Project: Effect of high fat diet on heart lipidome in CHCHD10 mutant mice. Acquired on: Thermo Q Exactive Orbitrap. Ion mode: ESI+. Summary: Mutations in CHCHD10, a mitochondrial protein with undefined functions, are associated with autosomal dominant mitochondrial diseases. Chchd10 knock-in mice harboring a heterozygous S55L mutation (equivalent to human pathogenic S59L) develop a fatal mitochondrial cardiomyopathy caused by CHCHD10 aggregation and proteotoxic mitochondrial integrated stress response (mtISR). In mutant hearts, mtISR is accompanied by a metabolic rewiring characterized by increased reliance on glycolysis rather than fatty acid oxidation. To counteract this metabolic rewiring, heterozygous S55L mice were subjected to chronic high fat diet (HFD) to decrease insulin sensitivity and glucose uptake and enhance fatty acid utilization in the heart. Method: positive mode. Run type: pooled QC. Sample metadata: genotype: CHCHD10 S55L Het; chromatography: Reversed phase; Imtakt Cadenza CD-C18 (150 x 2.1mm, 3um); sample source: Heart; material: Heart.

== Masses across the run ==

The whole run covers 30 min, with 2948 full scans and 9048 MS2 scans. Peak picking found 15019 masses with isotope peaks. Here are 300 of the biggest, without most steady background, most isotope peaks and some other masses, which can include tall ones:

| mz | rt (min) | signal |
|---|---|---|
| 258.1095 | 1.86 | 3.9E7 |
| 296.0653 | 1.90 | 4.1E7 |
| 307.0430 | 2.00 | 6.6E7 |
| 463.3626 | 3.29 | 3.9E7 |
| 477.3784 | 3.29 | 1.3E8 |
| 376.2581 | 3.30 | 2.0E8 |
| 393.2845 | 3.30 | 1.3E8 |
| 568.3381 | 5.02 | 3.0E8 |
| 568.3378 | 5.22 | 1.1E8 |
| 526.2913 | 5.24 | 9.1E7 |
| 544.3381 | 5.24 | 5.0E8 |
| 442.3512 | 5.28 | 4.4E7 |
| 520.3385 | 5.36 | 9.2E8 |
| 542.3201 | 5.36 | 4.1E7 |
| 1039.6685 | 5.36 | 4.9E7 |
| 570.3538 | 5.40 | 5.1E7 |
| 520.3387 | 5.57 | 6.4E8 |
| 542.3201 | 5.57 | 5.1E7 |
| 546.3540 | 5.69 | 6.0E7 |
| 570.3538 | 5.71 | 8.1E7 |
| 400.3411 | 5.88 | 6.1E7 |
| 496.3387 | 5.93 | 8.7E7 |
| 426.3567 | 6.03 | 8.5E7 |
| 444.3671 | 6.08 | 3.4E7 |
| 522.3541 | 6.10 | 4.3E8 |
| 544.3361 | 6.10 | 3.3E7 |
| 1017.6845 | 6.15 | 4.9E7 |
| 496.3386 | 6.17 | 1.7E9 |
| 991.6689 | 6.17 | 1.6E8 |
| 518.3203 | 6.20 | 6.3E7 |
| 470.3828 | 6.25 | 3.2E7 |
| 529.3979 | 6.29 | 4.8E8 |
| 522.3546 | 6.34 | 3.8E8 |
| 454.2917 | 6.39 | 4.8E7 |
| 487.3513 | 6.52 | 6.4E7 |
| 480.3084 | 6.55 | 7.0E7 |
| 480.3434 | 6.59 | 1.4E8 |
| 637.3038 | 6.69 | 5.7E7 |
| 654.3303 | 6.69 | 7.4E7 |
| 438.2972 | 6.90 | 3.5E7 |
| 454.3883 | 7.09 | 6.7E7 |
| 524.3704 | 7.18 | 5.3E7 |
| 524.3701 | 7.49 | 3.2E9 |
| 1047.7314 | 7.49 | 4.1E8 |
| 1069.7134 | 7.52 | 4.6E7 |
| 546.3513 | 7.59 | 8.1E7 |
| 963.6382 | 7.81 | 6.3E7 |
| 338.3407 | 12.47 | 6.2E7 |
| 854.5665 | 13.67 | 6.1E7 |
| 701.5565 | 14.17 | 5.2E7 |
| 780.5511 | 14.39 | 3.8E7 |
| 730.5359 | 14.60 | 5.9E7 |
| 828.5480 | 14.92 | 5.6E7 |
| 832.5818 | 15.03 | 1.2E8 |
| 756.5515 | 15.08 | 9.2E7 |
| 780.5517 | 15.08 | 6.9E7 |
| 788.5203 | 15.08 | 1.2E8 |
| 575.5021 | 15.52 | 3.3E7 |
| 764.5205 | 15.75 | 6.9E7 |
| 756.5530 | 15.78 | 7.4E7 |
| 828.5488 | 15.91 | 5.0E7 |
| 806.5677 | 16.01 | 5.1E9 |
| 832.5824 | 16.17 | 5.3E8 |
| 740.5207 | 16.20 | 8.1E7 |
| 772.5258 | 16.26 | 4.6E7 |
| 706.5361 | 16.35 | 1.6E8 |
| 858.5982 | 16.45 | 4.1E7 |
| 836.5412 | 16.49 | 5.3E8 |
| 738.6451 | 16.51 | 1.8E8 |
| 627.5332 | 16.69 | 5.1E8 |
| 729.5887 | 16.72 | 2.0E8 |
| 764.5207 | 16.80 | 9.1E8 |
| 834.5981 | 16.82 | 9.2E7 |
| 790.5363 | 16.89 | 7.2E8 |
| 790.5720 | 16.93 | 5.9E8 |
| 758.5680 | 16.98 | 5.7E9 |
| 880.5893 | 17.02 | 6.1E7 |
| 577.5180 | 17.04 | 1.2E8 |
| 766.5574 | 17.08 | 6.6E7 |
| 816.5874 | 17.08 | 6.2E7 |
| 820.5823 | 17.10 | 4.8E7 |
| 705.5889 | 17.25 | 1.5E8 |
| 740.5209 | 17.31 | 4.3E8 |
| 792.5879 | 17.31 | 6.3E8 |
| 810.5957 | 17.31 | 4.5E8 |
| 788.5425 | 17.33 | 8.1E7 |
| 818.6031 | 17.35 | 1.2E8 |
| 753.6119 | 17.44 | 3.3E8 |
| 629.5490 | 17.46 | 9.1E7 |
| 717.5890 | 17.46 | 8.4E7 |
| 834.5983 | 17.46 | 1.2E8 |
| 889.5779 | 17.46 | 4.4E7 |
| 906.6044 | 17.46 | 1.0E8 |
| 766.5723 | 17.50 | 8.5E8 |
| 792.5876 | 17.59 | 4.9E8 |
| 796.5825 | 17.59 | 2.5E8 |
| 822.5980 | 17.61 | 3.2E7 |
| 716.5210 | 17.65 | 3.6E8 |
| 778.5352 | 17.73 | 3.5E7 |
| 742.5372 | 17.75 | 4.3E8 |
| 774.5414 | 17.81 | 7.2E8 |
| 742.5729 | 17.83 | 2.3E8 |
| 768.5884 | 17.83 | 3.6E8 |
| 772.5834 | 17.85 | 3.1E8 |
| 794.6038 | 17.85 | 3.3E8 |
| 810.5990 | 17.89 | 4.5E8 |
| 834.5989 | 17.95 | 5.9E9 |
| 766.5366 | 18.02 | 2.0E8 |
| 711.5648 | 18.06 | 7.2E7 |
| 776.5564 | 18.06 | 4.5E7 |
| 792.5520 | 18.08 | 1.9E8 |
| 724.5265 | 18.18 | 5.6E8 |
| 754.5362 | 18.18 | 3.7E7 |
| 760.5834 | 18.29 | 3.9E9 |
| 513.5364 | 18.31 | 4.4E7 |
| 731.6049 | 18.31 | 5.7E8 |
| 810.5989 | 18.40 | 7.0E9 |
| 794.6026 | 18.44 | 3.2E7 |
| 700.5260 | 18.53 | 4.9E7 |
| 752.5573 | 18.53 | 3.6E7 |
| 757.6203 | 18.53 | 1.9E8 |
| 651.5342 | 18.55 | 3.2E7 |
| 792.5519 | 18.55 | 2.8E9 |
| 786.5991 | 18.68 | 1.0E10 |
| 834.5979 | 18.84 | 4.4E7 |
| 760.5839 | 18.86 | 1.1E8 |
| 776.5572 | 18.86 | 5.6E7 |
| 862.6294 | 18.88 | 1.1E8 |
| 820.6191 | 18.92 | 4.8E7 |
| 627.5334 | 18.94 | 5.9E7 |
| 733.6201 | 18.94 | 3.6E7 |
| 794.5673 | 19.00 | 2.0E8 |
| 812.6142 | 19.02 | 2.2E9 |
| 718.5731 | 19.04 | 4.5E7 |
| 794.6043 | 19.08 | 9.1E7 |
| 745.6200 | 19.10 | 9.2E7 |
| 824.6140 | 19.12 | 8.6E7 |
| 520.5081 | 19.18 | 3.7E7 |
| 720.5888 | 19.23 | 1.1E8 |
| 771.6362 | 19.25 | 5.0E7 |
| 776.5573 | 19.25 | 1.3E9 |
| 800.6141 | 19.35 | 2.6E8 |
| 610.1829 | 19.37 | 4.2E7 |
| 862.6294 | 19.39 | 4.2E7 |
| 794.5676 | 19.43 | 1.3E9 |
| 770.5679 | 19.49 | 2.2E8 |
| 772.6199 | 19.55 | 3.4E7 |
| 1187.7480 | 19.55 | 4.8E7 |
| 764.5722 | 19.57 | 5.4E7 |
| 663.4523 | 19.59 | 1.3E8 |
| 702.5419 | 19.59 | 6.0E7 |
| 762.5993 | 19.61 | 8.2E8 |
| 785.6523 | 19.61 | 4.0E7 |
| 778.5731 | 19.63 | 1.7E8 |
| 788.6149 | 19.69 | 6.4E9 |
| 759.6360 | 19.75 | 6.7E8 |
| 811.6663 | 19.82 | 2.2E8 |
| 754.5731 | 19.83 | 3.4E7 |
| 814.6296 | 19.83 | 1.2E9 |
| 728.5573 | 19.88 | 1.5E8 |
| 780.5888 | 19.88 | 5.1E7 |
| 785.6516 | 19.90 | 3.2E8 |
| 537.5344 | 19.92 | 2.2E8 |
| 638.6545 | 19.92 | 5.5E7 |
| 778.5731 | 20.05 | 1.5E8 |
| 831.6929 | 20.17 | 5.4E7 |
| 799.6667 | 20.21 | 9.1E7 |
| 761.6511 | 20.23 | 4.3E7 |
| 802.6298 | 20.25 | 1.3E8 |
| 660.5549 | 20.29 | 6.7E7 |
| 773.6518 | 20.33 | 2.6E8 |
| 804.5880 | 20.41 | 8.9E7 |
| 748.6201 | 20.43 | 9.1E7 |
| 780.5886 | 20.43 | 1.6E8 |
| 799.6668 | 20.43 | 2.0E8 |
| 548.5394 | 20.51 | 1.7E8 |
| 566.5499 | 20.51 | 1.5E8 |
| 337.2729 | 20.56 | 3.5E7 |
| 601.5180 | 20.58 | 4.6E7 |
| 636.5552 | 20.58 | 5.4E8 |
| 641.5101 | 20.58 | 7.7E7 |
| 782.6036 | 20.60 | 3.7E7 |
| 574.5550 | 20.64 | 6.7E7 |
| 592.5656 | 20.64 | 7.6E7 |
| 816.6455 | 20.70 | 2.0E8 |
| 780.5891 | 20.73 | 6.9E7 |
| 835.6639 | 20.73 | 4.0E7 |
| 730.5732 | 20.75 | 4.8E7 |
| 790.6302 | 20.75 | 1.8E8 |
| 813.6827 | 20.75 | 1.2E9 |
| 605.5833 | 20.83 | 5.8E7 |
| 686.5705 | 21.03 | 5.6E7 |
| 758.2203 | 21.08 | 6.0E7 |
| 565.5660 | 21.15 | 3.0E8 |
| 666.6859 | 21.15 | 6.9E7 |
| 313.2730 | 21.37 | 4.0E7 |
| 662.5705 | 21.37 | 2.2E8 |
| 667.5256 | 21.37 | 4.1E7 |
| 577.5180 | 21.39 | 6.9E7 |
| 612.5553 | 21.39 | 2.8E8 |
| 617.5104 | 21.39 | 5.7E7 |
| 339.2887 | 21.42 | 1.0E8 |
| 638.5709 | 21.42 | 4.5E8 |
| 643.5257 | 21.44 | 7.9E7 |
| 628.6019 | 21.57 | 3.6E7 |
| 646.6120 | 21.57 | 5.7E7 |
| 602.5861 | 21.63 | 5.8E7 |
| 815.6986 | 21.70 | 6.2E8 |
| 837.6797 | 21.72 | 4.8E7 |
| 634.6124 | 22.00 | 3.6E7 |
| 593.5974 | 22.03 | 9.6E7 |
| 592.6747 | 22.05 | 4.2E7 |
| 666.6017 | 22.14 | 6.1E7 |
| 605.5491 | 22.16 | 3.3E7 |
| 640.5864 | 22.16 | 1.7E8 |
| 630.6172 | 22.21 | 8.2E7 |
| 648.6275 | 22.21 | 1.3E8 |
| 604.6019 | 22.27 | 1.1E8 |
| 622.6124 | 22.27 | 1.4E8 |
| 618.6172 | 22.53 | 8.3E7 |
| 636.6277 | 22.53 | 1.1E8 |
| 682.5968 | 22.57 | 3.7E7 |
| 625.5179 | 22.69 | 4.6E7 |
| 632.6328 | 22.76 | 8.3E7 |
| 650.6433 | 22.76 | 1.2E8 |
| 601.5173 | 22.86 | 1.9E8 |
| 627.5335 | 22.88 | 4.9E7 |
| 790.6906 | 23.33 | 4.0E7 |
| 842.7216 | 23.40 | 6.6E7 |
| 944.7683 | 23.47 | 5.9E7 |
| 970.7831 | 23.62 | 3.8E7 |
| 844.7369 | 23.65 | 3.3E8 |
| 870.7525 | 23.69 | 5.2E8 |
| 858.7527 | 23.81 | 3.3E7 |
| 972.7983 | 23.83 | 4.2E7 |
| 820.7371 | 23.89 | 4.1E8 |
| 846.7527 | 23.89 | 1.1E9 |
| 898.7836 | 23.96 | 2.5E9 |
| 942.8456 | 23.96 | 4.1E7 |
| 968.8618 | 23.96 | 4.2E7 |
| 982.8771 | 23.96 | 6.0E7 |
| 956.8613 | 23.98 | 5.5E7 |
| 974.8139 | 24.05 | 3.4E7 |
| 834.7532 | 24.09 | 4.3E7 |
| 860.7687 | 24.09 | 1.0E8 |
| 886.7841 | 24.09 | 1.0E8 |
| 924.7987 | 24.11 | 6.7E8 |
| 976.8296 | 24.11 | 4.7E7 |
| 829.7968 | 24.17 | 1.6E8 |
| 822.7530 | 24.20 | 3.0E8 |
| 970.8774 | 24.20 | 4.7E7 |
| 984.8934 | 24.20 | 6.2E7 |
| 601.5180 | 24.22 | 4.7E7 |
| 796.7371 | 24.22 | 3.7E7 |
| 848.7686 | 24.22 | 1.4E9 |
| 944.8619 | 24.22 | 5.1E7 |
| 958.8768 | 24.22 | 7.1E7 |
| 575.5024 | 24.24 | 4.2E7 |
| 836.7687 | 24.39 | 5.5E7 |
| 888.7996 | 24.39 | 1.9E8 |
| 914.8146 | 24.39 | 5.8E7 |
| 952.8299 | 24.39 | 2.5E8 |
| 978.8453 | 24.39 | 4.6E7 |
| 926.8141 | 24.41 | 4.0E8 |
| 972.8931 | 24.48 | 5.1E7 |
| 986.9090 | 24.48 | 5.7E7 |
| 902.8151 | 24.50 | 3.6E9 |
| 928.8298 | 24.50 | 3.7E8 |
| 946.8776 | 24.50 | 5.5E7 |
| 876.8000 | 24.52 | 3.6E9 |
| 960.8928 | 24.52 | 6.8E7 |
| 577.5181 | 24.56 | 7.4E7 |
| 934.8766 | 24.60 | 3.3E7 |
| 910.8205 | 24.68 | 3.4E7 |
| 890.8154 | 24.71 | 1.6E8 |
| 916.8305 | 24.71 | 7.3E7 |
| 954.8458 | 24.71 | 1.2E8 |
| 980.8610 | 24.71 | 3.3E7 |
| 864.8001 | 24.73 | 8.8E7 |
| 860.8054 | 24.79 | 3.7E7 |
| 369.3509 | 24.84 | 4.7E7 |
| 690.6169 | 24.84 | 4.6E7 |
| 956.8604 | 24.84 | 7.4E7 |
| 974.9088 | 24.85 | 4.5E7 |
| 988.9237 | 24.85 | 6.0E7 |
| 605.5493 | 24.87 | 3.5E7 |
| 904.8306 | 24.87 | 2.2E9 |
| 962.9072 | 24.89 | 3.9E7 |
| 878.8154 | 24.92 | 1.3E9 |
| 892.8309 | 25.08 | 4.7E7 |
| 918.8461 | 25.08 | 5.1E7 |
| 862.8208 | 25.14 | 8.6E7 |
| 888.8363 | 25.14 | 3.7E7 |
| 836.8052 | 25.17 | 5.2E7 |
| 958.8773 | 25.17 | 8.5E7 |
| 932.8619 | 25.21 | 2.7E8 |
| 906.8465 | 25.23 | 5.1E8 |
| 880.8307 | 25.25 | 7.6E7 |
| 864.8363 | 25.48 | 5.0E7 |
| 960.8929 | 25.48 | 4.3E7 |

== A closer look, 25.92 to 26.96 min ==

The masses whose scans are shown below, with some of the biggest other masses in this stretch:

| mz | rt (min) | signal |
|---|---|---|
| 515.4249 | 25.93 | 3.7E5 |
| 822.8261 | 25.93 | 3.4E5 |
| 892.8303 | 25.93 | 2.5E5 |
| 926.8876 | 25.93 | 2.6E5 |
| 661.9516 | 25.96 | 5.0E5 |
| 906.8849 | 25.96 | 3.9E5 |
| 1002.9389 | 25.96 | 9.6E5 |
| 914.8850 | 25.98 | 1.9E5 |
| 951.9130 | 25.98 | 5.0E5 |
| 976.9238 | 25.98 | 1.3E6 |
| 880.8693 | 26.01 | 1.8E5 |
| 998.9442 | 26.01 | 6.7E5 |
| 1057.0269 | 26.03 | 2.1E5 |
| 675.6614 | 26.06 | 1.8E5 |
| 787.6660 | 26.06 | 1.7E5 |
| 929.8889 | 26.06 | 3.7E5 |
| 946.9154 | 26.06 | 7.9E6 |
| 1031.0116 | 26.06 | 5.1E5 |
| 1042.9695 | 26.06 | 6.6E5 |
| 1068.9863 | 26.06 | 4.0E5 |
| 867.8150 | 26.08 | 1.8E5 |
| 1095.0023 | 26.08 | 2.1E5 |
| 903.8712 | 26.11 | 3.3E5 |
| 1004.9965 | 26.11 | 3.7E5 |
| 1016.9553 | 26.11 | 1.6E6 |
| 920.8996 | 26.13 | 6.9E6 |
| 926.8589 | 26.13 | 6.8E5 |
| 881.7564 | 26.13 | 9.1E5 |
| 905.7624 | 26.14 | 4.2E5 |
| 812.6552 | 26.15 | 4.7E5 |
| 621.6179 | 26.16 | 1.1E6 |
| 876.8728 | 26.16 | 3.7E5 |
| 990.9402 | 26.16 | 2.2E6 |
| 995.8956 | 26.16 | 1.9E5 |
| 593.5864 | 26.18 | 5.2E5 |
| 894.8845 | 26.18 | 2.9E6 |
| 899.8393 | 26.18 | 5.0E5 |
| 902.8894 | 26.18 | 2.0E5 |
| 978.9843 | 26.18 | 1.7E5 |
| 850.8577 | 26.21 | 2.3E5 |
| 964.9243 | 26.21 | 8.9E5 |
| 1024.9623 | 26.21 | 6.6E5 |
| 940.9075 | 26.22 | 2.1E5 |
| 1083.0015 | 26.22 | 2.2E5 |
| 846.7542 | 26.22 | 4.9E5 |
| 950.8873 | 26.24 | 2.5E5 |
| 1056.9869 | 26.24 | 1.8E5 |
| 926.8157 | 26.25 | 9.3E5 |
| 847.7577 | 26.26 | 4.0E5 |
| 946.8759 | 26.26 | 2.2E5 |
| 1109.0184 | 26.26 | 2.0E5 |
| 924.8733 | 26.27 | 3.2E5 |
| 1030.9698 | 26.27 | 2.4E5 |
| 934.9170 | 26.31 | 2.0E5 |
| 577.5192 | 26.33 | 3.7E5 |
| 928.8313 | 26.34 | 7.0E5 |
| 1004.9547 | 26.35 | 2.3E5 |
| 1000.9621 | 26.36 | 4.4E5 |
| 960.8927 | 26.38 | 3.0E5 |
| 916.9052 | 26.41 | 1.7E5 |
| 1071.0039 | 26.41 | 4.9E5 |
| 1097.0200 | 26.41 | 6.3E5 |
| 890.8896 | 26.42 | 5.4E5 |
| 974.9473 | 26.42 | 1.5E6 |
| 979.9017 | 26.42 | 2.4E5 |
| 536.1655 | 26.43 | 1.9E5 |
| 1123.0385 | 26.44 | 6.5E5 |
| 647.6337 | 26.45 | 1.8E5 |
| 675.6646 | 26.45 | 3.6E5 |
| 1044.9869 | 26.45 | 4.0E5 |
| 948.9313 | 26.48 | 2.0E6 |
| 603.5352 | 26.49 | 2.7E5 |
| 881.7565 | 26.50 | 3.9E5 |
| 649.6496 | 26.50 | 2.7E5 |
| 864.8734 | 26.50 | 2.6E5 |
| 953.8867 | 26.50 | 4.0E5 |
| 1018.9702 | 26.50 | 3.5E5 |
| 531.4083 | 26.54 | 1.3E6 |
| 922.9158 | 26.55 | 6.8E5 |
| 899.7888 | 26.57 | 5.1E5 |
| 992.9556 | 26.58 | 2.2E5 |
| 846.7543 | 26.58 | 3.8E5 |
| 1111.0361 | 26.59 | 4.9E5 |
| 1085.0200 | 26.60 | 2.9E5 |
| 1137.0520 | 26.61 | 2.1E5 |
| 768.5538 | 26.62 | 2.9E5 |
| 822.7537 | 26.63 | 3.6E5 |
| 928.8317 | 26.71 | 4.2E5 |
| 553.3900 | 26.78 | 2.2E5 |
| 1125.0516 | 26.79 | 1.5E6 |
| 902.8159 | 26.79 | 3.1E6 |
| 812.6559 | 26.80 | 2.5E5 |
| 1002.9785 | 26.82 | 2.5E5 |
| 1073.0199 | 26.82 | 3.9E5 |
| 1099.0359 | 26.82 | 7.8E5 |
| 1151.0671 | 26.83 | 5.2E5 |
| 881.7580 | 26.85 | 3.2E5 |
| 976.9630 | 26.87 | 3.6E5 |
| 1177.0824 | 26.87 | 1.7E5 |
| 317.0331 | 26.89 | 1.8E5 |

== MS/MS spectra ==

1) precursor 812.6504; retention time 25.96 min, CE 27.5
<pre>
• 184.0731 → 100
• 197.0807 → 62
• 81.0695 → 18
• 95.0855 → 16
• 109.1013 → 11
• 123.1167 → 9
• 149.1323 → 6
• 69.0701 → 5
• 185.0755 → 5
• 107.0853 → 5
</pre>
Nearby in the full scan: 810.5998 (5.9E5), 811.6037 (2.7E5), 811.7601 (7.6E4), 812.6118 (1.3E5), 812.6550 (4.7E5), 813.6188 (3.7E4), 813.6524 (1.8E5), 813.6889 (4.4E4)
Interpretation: Precursor ion composition C47H91NO7P+; no structure assigned.
Peak assignments:
- m/z 69.0701 C5H9+
- m/z 81.0695 C6H9+
- m/z 95.0855 C7H11+
- m/z 107.0853 C8H11+
- m/z 109.1013 C8H13+
- m/z 123.1167 C9H15+
- m/z 149.1323 C11H17+
- m/z 197.0807 C10H13O4+

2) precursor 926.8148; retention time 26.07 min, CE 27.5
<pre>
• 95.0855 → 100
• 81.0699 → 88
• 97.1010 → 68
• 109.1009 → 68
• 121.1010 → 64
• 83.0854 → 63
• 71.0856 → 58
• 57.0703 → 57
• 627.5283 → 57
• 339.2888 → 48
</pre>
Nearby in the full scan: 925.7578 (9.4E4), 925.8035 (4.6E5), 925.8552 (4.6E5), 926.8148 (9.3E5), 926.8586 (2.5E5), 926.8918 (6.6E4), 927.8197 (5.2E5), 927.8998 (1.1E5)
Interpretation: C59H108NO6+; most likely C59H104O6 as [M+NH4]+. No structure assigned. Class: Glycerolipids.
Peak assignments:
- m/z 57.0703 C4H9+
- m/z 71.0856 C5H11+
- m/z 81.0699 C6H9+
- m/z 83.0854 C6H11+
- m/z 95.0855 C7H11+
- m/z 97.1010 C7H13+
- m/z 109.1009 C8H13+
- m/z 121.1010 C9H13+
- m/z 339.2888 C21H39O3+

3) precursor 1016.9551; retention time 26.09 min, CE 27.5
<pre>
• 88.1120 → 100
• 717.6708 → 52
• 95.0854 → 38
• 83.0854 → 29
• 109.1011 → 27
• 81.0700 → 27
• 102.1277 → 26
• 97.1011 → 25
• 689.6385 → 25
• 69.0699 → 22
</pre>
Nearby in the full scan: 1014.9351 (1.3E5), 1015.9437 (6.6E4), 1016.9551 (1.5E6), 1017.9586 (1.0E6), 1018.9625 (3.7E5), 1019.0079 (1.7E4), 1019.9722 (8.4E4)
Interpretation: Best ion formula, uncertain: C65H126NO6+. Class: Glycerolipids.
Peak assignments:
- m/z 69.0699 C5H9+
- m/z 81.0700 C6H9+
- m/z 83.0854 C6H11+
- m/z 95.0854 C7H11+
- m/z 97.1011 C7H13+
- m/z 109.1011 C8H13+

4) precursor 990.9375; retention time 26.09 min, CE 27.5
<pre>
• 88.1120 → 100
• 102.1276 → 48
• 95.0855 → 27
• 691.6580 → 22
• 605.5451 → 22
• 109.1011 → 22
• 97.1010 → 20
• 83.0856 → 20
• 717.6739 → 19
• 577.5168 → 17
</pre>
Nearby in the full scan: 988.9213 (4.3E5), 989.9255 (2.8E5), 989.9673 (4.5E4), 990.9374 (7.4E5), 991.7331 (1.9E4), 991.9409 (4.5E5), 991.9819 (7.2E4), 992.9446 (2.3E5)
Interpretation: Ion formula C63H124NO6+; adduct and structure open. Class: Glycerolipids.
Peak assignments:
- m/z 83.0856 C6H11+
- m/z 95.0855 C7H11+
- m/z 97.1010 C7H13+
- m/z 109.1011 C8H13+
- m/z 577.5168 C37H69O4+
- m/z 691.6580 C45H87O4+
- m/z 717.6739 C47H89O4+

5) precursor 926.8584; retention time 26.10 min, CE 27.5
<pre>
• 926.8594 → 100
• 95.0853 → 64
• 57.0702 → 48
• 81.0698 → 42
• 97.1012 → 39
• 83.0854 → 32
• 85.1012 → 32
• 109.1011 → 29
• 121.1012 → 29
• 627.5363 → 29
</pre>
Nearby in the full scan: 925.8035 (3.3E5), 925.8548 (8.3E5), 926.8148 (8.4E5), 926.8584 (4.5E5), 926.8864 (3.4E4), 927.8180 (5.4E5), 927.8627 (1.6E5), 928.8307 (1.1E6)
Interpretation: Fragments with one fitting formula: 121.1012 C9H13+, 109.1011 C8H13+, 97.1012 C7H13+, 95.0853 C7H11+, 85.1012 C6H13+, 83.0854 C6H11+, 81.0698 C6H9+, 57.0702 C4H9+. The spectrum may be mixed.

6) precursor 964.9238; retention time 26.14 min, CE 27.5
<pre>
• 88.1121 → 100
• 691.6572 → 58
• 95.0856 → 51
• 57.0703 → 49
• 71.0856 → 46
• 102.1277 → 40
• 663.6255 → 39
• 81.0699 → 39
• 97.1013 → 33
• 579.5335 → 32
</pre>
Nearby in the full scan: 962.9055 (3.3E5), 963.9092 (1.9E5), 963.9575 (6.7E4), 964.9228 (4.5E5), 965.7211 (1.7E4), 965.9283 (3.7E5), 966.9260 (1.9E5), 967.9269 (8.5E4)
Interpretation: Ion formula C61H122NO6+; adduct and structure open. Class: Glycerolipids.
Peak assignments:
- m/z 57.0703 C4H9+
- m/z 71.0856 C5H11+
- m/z 81.0699 C6H9+
- m/z 95.0856 C7H11+
- m/z 97.1013 C7H13+
- m/z 579.5335 C37H71O4+
- m/z 663.6255 C43H83O4+
- m/z 691.6572 C45H87O4+

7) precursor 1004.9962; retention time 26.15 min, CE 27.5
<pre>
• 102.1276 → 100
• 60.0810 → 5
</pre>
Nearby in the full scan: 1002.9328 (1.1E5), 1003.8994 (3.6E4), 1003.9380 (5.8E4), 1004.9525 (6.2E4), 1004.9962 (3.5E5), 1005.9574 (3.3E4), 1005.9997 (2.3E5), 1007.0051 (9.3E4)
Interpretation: Fragments with one fitting formula: 102.1276 C6H16N+, 60.0810 C3H10N+.

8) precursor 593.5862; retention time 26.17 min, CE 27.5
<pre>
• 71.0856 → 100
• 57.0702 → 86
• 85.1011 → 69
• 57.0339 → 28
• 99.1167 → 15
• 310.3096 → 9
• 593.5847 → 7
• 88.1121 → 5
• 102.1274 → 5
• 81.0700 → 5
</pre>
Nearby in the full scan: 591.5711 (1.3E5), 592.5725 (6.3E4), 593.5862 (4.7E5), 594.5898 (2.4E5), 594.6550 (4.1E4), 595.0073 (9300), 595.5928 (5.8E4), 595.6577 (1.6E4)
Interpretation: Level 4: C39H76O3 | [M+H]+.
Peak assignments:
- m/z 57.0339 C3H5O+
- m/z 57.0702 C4H9+
- m/z 71.0856 C5H11+
- m/z 81.0700 C6H9+
- m/z 85.1011 C6H13+
- m/z 99.1167 C7H15+
- m/z 593.5847 C39H77O3+ precursor

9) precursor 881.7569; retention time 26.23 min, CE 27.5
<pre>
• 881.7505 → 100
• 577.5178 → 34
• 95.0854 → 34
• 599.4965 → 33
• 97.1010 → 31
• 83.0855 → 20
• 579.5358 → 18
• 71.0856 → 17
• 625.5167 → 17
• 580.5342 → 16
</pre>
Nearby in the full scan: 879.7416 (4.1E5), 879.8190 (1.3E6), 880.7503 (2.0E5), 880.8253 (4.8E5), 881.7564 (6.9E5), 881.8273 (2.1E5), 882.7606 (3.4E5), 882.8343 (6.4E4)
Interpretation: Best ion formula, uncertain: C55H102NaO6+.
Peak assignments:
- m/z 71.0856 C5H11+
- m/z 83.0855 C6H11+
- m/z 95.0854 C7H11+
- m/z 97.1010 C7H13+
- m/z 579.5358 C37H71O4+
- m/z 625.5167 C39H70NaO4+
- m/z 881.7505 C55H102NaO6+ precursor

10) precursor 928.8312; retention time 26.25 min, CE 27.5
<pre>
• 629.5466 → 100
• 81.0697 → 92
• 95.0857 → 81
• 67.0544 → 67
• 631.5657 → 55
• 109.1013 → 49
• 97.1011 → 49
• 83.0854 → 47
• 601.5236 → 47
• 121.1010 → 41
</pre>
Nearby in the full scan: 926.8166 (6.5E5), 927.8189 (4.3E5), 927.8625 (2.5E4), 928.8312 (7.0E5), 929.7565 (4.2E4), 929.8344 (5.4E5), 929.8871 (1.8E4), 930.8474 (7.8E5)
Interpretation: Ion formula C59H110NO6+; adduct and structure open. Class: Glycerolipids.
Peak assignments:
- m/z 67.0544 C5H7+
- m/z 81.0697 C6H9+
- m/z 83.0854 C6H11+
- m/z 95.0857 C7H11+
- m/z 97.1011 C7H13+
- m/z 109.1013 C8H13+
- m/z 121.1010 C9H13+
- m/z 631.5657 C41H75O4+

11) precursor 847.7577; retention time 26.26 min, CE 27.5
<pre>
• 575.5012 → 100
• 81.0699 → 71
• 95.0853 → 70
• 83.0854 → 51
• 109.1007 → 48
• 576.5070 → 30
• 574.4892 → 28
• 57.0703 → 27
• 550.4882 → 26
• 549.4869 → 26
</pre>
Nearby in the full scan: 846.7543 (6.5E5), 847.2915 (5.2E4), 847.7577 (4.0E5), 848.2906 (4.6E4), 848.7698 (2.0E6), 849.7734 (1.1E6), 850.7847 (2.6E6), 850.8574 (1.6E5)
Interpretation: Best ion formula, uncertain: C53H100NO6+.

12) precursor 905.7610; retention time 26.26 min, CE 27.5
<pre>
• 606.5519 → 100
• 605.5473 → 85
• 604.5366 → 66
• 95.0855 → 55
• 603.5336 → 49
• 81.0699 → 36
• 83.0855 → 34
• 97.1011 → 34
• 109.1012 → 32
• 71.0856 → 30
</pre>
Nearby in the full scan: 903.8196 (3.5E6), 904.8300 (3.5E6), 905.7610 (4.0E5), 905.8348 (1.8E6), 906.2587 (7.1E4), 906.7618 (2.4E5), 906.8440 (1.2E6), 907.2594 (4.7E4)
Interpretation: Fragments with one fitting formula: 109.1012 C8H13+, 97.1011 C7H13+, 95.0855 C7H11+, 83.0855 C6H11+, 81.0699 C6H9+, 71.0856 C5H11+. The spectrum may be mixed.

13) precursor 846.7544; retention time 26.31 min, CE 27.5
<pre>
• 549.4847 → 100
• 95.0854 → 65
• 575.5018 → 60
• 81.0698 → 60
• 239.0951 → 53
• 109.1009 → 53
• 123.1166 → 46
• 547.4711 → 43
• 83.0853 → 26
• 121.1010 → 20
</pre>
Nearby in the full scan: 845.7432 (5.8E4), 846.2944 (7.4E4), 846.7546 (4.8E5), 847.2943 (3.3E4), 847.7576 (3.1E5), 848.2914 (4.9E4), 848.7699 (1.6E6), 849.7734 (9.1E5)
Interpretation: Ion formula C53H100NO6+; adduct and structure open. Class: Glycerolipids.
Peak assignments:
- m/z 81.0698 C6H9+
- m/z 83.0853 C6H11+
- m/z 95.0854 C7H11+
- m/z 109.1009 C8H13+
- m/z 121.1010 C9H13+
- m/z 123.1166 C9H15+
- m/z 547.4711 C35H63O4+
- m/z 575.5018 C37H67O4+

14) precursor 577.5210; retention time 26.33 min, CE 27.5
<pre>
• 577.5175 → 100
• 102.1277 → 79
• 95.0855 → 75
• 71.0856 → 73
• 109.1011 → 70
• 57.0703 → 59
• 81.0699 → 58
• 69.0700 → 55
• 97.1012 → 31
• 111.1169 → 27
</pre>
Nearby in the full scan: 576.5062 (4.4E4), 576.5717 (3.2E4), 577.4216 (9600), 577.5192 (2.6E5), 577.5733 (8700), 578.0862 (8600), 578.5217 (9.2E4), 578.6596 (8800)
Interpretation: Ion formula C37H69O4+; adduct and structure open. Class: Glycerolipids.
Peak assignments:
- m/z 57.0703 C4H9+
- m/z 69.0700 C5H9+
- m/z 71.0856 C5H11+
- m/z 81.0699 C6H9+
- m/z 95.0855 C7H11+
- m/z 97.1012 C7H13+
- m/z 109.1011 C8H13+
- m/z 111.1169 C8H15+
- m/z 577.5175 C37H69O4+ precursor

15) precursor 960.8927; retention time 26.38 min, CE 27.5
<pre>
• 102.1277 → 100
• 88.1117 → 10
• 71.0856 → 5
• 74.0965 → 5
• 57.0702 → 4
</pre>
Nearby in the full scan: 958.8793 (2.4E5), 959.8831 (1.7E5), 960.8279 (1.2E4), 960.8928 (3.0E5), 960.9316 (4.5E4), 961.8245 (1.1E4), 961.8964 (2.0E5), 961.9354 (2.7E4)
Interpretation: Best ion formula, uncertain: C61H118NO6+.
Peak assignments:
- m/z 57.0702 C4H9+
- m/z 71.0856 C5H11+

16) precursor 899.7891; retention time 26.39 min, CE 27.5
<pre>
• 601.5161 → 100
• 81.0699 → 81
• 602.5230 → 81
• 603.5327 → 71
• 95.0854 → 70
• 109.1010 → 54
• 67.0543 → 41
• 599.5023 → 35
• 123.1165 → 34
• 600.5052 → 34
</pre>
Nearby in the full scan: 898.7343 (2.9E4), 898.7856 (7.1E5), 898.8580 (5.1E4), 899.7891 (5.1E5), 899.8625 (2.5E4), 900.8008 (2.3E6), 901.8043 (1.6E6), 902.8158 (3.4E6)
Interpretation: Best ion formula, uncertain: C57H104NO6+.

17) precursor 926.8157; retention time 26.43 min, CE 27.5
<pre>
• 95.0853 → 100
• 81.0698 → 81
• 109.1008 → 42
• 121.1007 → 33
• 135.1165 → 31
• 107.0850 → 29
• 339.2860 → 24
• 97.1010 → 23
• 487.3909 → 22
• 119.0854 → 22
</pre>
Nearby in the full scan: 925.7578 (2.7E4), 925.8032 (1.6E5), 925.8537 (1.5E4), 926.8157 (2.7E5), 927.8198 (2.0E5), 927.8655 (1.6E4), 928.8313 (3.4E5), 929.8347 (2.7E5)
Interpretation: Best ion formula, uncertain: C59H108NO6+.
Peak assignments:
- m/z 81.0698 C6H9+
- m/z 95.0853 C7H11+
- m/z 97.1010 C7H13+
- m/z 107.0850 C8H11+
- m/z 109.1008 C8H13+
- m/z 119.0854 C9H11+
- m/z 121.1007 C9H13+
- m/z 135.1165 C10H15+
- m/z 487.3909 C35H51O+

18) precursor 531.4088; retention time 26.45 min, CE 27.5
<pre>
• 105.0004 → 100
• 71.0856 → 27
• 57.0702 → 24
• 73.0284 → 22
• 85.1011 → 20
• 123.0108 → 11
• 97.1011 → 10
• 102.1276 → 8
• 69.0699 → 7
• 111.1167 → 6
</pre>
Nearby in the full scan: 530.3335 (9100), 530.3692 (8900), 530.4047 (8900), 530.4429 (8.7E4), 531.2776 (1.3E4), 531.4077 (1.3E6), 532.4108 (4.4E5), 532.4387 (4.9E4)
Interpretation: [M+H]+ of C30H58O5S; probably CCCCCCCCCCCCOC(=O)CCSCCC(=O)OCCCCCCC(O)CCCCC or a near isomer. Class: Carboxylic acids and derivatives.
Peak assignments:
- m/z 57.0702 C4H9+
- m/z 69.0699 C5H9+
- m/z 71.0856 C5H11+
- m/z 73.0284 C3H5O2+
- m/z 85.1011 C6H13+
- m/z 97.1011 C7H13+
- m/z 105.0004 C3H5O2S+
- m/z 111.1167 C8H15+
- m/z 123.0108 C3H7O3S+

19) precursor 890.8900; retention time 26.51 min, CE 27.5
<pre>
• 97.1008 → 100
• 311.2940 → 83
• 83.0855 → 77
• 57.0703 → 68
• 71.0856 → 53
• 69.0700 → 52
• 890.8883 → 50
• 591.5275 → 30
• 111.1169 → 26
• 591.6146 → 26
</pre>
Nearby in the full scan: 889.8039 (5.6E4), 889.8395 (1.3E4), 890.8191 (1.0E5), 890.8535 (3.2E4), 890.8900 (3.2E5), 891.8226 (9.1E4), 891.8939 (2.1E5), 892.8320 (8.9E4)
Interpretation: Fragments with one fitting formula: 111.1169 C8H15+, 97.1008 C7H13+, 83.0855 C6H11+, 71.0856 C5H11+, 69.0700 C5H9+, 57.0703 C4H9+.

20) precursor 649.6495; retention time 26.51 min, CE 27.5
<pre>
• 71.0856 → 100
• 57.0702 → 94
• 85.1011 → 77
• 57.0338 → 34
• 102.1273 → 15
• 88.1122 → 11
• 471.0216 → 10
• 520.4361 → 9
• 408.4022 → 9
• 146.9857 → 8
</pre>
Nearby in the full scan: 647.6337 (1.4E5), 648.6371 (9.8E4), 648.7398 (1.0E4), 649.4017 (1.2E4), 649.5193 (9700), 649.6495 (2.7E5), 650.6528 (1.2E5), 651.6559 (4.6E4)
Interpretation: Fragments with one fitting formula: 102.1273 C6H16N+, 88.1122 C5H14N+, 85.1011 C6H13+, 71.0856 C5H11+, 57.0702 C4H9+, 57.0338 C3H5O+.

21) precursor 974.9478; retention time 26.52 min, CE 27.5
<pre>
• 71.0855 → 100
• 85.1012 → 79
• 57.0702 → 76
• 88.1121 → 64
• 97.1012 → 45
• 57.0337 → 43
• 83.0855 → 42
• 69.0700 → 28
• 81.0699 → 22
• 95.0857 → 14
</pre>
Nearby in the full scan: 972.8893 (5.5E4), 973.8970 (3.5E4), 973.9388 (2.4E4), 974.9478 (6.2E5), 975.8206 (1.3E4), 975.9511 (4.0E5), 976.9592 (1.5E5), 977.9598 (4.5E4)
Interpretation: Fragments with one fitting formula: 97.1012 C7H13+, 95.0857 C7H11+, 88.1121 C5H14N+, 85.1012 C6H13+, 83.0855 C6H11+, 81.0699 C6H9+, 71.0855 C5H11+, 69.0700 C5H9+, 57.0702 C4H9+, 57.0337 C3H5O+.

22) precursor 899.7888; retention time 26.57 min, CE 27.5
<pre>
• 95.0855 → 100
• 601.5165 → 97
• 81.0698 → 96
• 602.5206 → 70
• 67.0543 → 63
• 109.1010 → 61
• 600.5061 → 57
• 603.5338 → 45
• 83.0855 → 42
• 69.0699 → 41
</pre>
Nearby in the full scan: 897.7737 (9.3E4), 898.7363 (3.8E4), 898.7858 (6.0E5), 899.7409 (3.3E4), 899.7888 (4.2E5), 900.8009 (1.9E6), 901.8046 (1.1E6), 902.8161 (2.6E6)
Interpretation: Ion formula C57H104NO6+; adduct and structure open. Class: Glycerolipids. What was isolated is the M+1 isotope of that ion.

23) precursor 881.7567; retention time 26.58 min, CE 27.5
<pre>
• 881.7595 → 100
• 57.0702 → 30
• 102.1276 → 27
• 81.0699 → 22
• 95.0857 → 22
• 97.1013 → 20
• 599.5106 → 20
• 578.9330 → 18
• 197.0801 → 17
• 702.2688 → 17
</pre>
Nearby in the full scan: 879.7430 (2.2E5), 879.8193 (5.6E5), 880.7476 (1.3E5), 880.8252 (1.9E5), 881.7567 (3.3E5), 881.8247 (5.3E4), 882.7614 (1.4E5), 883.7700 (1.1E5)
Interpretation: Best ion formula, uncertain: C55H102NaO6+.
Peak assignments:
- m/z 57.0702 C4H9+
- m/z 81.0699 C6H9+
- m/z 95.0857 C7H11+
- m/z 97.1013 C7H13+
- m/z 197.0801 C10H13O4+
- m/z 881.7595 C55H102NaO6+ precursor

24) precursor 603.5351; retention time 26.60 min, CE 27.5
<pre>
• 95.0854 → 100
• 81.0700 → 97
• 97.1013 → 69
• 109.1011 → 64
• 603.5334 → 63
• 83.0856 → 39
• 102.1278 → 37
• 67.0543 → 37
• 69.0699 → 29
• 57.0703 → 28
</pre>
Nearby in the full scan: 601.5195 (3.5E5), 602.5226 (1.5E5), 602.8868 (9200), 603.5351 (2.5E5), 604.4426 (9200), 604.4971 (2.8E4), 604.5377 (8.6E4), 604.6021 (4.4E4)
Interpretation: Fragments with one fitting formula: 109.1011 C8H13+, 102.1278 C6H16N+, 97.1013 C7H13+, 95.0854 C7H11+, 83.0856 C6H11+, 81.0700 C6H9+, 69.0699 C5H9+, 67.0543 C5H7+, 57.0703 C4H9+. Formula candidates: C40H67N4+ 0.09.

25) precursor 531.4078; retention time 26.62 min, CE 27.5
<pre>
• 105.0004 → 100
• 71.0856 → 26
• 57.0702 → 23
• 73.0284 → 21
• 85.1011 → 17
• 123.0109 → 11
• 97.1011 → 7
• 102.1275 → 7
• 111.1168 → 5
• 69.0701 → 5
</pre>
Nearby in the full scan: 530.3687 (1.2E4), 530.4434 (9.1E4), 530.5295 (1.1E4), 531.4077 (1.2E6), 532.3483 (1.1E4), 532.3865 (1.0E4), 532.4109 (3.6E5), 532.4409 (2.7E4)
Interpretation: [M+H]+ of C30H58O5S; probably CCCCCCCCCCCCOC(=O)CCSCCC(=O)OCCCCCCC(O)CCCCC or a near isomer. Class: Carboxylic acids and derivatives.
Peak assignments:
- m/z 57.0702 C4H9+
- m/z 69.0701 C5H9+
- m/z 71.0856 C5H11+
- m/z 73.0284 C3H5O2+
- m/z 85.1011 C6H13+
- m/z 97.1011 C7H13+
- m/z 105.0004 C3H5O2S+
- m/z 111.1168 C8H15+
- m/z 123.0109 C3H7O3S+

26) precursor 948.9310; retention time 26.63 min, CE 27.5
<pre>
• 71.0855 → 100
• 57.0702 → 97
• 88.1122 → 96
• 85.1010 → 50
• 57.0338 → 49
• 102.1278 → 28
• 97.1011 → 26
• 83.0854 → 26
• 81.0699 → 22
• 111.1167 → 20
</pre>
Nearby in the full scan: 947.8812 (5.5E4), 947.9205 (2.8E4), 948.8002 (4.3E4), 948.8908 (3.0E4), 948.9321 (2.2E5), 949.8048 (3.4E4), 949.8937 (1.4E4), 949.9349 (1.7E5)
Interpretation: Fragments with one fitting formula: 111.1167 C8H15+, 102.1278 C6H16N+, 97.1011 C7H13+, 88.1122 C5H14N+, 85.1010 C6H13+, 83.0854 C6H11+, 81.0699 C6H9+, 71.0855 C5H11+, 57.0702 C4H9+, 57.0338 C3H5O+.

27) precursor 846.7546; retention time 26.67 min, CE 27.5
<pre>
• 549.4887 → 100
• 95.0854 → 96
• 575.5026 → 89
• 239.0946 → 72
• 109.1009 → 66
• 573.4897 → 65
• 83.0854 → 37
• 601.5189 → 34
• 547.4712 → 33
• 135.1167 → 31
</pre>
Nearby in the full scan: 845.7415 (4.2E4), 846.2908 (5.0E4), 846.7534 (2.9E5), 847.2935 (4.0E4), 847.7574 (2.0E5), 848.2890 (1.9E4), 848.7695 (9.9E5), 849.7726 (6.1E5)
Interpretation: Ion formula C53H100NO6+; adduct and structure open. Class: Glycerolipids.
Peak assignments:
- m/z 83.0854 C6H11+
- m/z 95.0854 C7H11+
- m/z 109.1009 C8H13+
- m/z 135.1167 C10H15+
- m/z 547.4712 C35H63O4+
- m/z 549.4887 C35H65O4+
- m/z 575.5026 C37H67O4+
- m/z 601.5189 C39H69O4+

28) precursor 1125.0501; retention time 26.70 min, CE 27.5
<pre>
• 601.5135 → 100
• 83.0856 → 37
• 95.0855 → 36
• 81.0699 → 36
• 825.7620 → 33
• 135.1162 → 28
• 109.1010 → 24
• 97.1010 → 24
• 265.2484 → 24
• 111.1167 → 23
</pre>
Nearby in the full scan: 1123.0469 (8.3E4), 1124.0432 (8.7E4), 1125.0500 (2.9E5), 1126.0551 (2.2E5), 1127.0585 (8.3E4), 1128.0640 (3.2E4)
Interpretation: Best ion formula, uncertain: C73H138NO6+.
Peak assignments:
- m/z 81.0699 C6H9+
- m/z 83.0856 C6H11+
- m/z 95.0855 C7H11+
- m/z 97.1010 C7H13+
- m/z 109.1010 C8H13+
- m/z 111.1167 C8H15+
- m/z 135.1162 C10H15+

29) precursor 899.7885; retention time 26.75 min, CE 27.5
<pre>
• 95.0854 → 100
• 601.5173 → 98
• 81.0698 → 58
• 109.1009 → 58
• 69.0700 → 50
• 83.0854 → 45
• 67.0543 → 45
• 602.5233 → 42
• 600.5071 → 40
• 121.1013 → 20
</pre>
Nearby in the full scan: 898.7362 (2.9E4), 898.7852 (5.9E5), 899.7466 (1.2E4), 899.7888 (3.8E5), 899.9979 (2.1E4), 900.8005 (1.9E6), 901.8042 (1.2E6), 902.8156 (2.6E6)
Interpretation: Best ion formula, uncertain: C57H104NO6+.

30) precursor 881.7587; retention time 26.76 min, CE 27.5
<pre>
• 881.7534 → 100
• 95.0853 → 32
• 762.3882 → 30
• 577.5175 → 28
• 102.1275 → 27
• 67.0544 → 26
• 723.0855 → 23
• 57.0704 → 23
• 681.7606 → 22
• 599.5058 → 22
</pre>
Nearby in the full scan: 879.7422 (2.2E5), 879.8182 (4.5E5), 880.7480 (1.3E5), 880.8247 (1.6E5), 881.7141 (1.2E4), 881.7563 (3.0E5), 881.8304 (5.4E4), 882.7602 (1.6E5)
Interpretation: Best ion formula, uncertain: C57H101O6+.
Peak assignments:
- m/z 57.0704 C4H9+
- m/z 67.0544 C5H7+
- m/z 95.0853 C7H11+
- m/z 577.5175 C37H69O4+
- m/z 881.7534 C57H101O6+ precursor

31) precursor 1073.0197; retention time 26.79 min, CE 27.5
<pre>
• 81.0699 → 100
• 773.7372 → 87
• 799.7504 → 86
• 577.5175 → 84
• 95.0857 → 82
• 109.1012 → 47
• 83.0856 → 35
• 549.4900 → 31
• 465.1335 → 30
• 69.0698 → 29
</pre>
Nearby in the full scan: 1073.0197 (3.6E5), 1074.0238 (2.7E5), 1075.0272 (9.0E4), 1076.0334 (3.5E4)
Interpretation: C69H134NO6+; most likely C69H130O6 as [M+NH4]+. No structure assigned. Class: Glycerolipids.
Peak assignments:
- m/z 69.0698 C5H9+
- m/z 81.0699 C6H9+
- m/z 83.0856 C6H11+
- m/z 95.0857 C7H11+
- m/z 109.1012 C8H13+
- m/z 773.7372 C51H97O4+
- m/z 799.7504 C53H99O4+

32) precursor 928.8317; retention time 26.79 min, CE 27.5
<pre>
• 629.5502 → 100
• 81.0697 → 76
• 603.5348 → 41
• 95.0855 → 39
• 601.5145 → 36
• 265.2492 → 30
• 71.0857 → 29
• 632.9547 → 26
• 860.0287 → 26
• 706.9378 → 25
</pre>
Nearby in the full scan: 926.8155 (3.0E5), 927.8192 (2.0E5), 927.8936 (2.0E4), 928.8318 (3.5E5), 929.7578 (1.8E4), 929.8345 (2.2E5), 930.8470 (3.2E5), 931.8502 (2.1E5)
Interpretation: Ion formula C59H110NO6+; adduct and structure open. Class: Glycerolipids.
Peak assignments:
- m/z 71.0857 C5H11+
- m/z 81.0697 C6H9+
- m/z 95.0855 C7H11+
- m/z 603.5348 C39H71O4+
- m/z 629.5502 C41H73O4+

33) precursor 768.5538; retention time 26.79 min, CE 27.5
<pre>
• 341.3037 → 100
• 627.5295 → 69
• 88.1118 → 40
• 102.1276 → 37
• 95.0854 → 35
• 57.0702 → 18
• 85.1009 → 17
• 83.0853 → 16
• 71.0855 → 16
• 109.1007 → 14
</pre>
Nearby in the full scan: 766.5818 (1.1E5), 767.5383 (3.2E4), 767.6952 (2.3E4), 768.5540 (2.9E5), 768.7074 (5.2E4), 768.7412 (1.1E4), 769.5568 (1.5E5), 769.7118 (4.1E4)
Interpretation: Likely the lipid PE 38:4 (C43H78NO8P, [M+H]+).
Peak assignments:
- m/z 57.0702 C4H9+
- m/z 71.0855 C5H11+
- m/z 83.0853 C6H11+
- m/z 85.1009 C6H13+
- m/z 88.1118 C5H14N+
- m/z 95.0854 C7H11+
- m/z 102.1276 C6H16N+
- m/z 109.1007 C8H13+
- m/z 341.3037 C21H41O3+

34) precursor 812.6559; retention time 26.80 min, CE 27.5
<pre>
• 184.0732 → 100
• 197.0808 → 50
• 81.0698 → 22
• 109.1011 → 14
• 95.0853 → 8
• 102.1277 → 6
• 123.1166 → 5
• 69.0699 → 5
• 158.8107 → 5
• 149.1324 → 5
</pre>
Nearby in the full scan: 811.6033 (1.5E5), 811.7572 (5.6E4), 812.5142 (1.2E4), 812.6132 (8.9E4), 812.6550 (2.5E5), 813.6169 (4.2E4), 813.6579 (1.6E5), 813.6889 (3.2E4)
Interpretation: Fragments with one fitting formula: 123.1166 C9H15+, 109.1011 C8H13+, 102.1277 C6H16N+, 95.0853 C7H11+, 81.0698 C6H9+, 69.0699 C5H9+.

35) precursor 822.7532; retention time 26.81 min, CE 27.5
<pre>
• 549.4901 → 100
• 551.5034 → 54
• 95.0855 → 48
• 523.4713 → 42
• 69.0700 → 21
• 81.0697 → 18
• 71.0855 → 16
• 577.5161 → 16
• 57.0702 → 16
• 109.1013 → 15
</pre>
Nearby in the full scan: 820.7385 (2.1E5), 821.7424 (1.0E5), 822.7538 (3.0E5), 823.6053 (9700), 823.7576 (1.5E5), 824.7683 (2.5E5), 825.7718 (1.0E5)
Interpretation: Ion formula C51H100NO6+; adduct and structure open. Class: Glycerolipids.
Peak assignments:
- m/z 57.0702 C4H9+
- m/z 69.0700 C5H9+
- m/z 71.0855 C5H11+
- m/z 81.0697 C6H9+
- m/z 95.0855 C7H11+
- m/z 109.1013 C8H13+
- m/z 523.4713 C33H63O4+
- m/z 551.5034 C35H67O4+
- m/z 577.5161 C37H69O4+

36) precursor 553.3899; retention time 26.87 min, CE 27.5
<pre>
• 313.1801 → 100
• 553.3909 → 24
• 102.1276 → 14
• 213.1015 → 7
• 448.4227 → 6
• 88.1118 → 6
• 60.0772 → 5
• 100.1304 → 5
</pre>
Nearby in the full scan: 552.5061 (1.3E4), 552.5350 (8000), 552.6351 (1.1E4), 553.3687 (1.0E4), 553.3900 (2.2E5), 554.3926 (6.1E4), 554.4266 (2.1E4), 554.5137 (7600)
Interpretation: [M+Na]+ of C30H58O5S; probably CCCCCCCCCCCCOC(=O)CCSCCC(=O)OCCCCCCC(O)CCCCC or a near isomer. Class: Carboxylic acids and derivatives. This ion alone may not settle the call.
Peak assignments:
- m/z 313.1801 C15H30NaO3S+
- m/z 553.3909 C30H58NaO5S+ precursor

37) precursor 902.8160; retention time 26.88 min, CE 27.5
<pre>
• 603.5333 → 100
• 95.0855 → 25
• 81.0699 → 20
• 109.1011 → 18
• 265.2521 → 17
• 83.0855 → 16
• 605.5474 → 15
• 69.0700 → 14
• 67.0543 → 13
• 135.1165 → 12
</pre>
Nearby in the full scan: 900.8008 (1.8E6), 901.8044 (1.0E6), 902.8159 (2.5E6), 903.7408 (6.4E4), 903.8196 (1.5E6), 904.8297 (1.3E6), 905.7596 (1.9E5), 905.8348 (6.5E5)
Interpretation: triacylglycerol; TG 54:3; C57H104O6; [M+NH4]+.
Peak assignments:
- m/z 67.0543 C5H7+
- m/z 69.0700 C5H9+
- m/z 81.0699 C6H9+
- m/z 83.0855 C6H11+
- m/z 95.0855 C7H11+
- m/z 109.1011 C8H13+
- m/z 135.1165 C10H15+
- m/z 265.2521 C18H33O+
- m/z 603.5333 C39H71O4+
- m/z 605.5474 C39H73O4+

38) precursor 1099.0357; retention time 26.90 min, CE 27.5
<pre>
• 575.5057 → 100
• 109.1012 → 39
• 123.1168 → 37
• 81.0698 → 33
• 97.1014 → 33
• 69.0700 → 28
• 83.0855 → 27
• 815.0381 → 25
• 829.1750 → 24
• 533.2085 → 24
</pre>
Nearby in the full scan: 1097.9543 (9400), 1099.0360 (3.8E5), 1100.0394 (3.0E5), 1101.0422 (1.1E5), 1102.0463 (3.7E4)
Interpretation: Best ion formula, uncertain: C71H136NO6+. A better scan would help confirm this.

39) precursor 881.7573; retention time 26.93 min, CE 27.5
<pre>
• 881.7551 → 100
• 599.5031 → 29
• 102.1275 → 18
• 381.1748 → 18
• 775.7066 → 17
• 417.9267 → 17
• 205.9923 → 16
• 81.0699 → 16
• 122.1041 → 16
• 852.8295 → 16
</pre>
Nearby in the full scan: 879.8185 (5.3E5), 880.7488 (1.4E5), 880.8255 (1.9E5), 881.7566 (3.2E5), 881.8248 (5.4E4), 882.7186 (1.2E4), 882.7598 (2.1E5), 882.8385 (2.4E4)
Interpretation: Best ion formula, uncertain: C57H101O6+.

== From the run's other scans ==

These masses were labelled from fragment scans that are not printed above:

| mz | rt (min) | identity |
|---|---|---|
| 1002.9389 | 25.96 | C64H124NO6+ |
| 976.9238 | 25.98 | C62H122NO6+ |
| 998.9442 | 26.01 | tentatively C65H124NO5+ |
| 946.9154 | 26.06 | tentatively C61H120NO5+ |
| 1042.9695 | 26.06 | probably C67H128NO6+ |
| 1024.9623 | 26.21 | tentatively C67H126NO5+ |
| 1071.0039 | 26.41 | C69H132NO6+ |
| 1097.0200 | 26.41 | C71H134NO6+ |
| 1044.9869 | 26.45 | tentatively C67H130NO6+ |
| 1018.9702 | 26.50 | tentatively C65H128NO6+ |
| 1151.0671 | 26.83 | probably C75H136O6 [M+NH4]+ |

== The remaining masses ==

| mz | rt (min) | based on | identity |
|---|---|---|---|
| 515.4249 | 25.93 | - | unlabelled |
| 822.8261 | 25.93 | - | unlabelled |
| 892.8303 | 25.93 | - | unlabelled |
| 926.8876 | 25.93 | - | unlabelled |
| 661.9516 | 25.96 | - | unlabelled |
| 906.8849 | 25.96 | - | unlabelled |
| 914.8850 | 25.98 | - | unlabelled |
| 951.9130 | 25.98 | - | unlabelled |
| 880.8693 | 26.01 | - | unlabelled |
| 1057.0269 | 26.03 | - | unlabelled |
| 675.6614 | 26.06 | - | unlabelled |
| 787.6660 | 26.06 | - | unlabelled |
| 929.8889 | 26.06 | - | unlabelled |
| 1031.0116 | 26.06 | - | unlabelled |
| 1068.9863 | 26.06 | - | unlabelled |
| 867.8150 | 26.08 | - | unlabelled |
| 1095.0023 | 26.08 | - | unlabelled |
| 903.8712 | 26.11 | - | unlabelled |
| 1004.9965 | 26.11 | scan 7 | unlabelled |
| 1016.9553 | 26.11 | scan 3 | tentatively C65H126NO6+ |
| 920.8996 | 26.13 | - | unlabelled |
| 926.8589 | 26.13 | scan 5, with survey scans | probably an isotope peak of 925.8552 |
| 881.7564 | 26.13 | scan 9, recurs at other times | tentatively C55H102NaO6+ (perhaps background, or a peak's tail) |
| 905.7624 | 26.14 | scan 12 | unlabelled |
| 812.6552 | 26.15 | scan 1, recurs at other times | C47H91NO7P+ (perhaps background, or a peak's tail) |
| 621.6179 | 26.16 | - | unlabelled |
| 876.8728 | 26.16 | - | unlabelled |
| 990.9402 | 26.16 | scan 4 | C63H124NO6+ |
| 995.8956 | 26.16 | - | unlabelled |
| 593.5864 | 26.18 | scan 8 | probably C39H76O3 [M+H]+ |
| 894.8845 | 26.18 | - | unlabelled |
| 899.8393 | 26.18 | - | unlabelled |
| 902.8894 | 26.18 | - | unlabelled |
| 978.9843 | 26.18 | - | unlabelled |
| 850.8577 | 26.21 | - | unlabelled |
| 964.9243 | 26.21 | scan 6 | C61H122NO6+ |
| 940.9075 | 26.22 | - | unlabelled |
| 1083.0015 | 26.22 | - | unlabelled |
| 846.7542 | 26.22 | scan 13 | C53H100NO6+ |
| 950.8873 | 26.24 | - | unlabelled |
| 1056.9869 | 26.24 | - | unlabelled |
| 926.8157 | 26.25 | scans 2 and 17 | probably C59H104O6 [M+NH4]+ |
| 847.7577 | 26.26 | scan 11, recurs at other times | perhaps an isotope peak of C53H100NO6+ (perhaps background, or a peak's tail) |
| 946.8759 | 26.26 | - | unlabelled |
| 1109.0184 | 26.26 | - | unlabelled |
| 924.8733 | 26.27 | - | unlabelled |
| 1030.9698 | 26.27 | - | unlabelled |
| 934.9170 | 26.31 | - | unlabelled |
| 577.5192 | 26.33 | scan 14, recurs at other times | C37H69O4+ (perhaps background, or a peak's tail) |
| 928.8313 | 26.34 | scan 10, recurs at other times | C59H110NO6+ (perhaps background, or a peak's tail) |
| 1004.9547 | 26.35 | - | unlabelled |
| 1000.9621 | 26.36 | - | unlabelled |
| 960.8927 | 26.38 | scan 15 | tentatively C61H118NO6+ |
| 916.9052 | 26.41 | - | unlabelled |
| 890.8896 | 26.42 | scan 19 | unlabelled |
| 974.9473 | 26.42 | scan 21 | unlabelled |
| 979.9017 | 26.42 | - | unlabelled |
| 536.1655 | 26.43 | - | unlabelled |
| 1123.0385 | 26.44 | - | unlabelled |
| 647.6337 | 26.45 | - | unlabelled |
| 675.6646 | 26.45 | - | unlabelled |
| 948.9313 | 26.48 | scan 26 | unlabelled |
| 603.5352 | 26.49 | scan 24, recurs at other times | unlabelled (perhaps background, or a peak's tail) |
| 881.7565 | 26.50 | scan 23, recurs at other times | tentatively C55H102NaO6+ (perhaps background, or a peak's tail) |
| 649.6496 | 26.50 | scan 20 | unlabelled |
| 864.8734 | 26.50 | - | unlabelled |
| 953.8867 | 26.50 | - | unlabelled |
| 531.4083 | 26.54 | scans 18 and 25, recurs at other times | likely CCCCCCCCCCCCOC(=O)CCSCCC(=O)OCCCCCCC(O)CCCCC or an isomer, C30H58O5S [M+H]+, usually a lab contaminant (perhaps background, or a peak's tail) |
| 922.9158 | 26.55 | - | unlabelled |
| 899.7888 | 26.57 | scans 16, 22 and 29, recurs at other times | perhaps an isotope peak of C57H104NO6+ (perhaps background, or a peak's tail) |
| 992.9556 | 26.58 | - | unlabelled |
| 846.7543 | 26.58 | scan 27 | C53H100NO6+ |
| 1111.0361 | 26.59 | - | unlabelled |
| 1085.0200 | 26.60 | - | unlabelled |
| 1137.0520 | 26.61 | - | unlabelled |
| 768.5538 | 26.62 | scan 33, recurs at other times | likely PE 38:4, C43H78NO8P [M+H]+ (perhaps background, or a peak's tail) |
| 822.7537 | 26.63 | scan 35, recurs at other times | C51H100NO6+ (perhaps background, or a peak's tail) |
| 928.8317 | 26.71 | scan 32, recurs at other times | C59H110NO6+ (perhaps background, or a peak's tail) |
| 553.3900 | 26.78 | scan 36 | likely CCCCCCCCCCCCOC(=O)CCSCCC(=O)OCCCCCCC(O)CCCCC or an isomer, C30H58O5S [M+Na]+, usually a lab contaminant |
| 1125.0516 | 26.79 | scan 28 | tentatively C73H138NO6+ |
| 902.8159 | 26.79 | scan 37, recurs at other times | TG 54:3, C57H104O6 [M+NH4]+ (perhaps background, or a peak's tail) |
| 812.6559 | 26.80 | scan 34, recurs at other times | unlabelled (perhaps background, or a peak's tail) |
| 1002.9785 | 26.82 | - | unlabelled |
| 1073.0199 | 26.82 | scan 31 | probably C69H130O6 [M+NH4]+ |
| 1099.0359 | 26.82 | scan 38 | tentatively C71H136NO6+ |
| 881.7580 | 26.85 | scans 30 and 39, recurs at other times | tentatively C57H101O6+ (perhaps background, or a peak's tail) |
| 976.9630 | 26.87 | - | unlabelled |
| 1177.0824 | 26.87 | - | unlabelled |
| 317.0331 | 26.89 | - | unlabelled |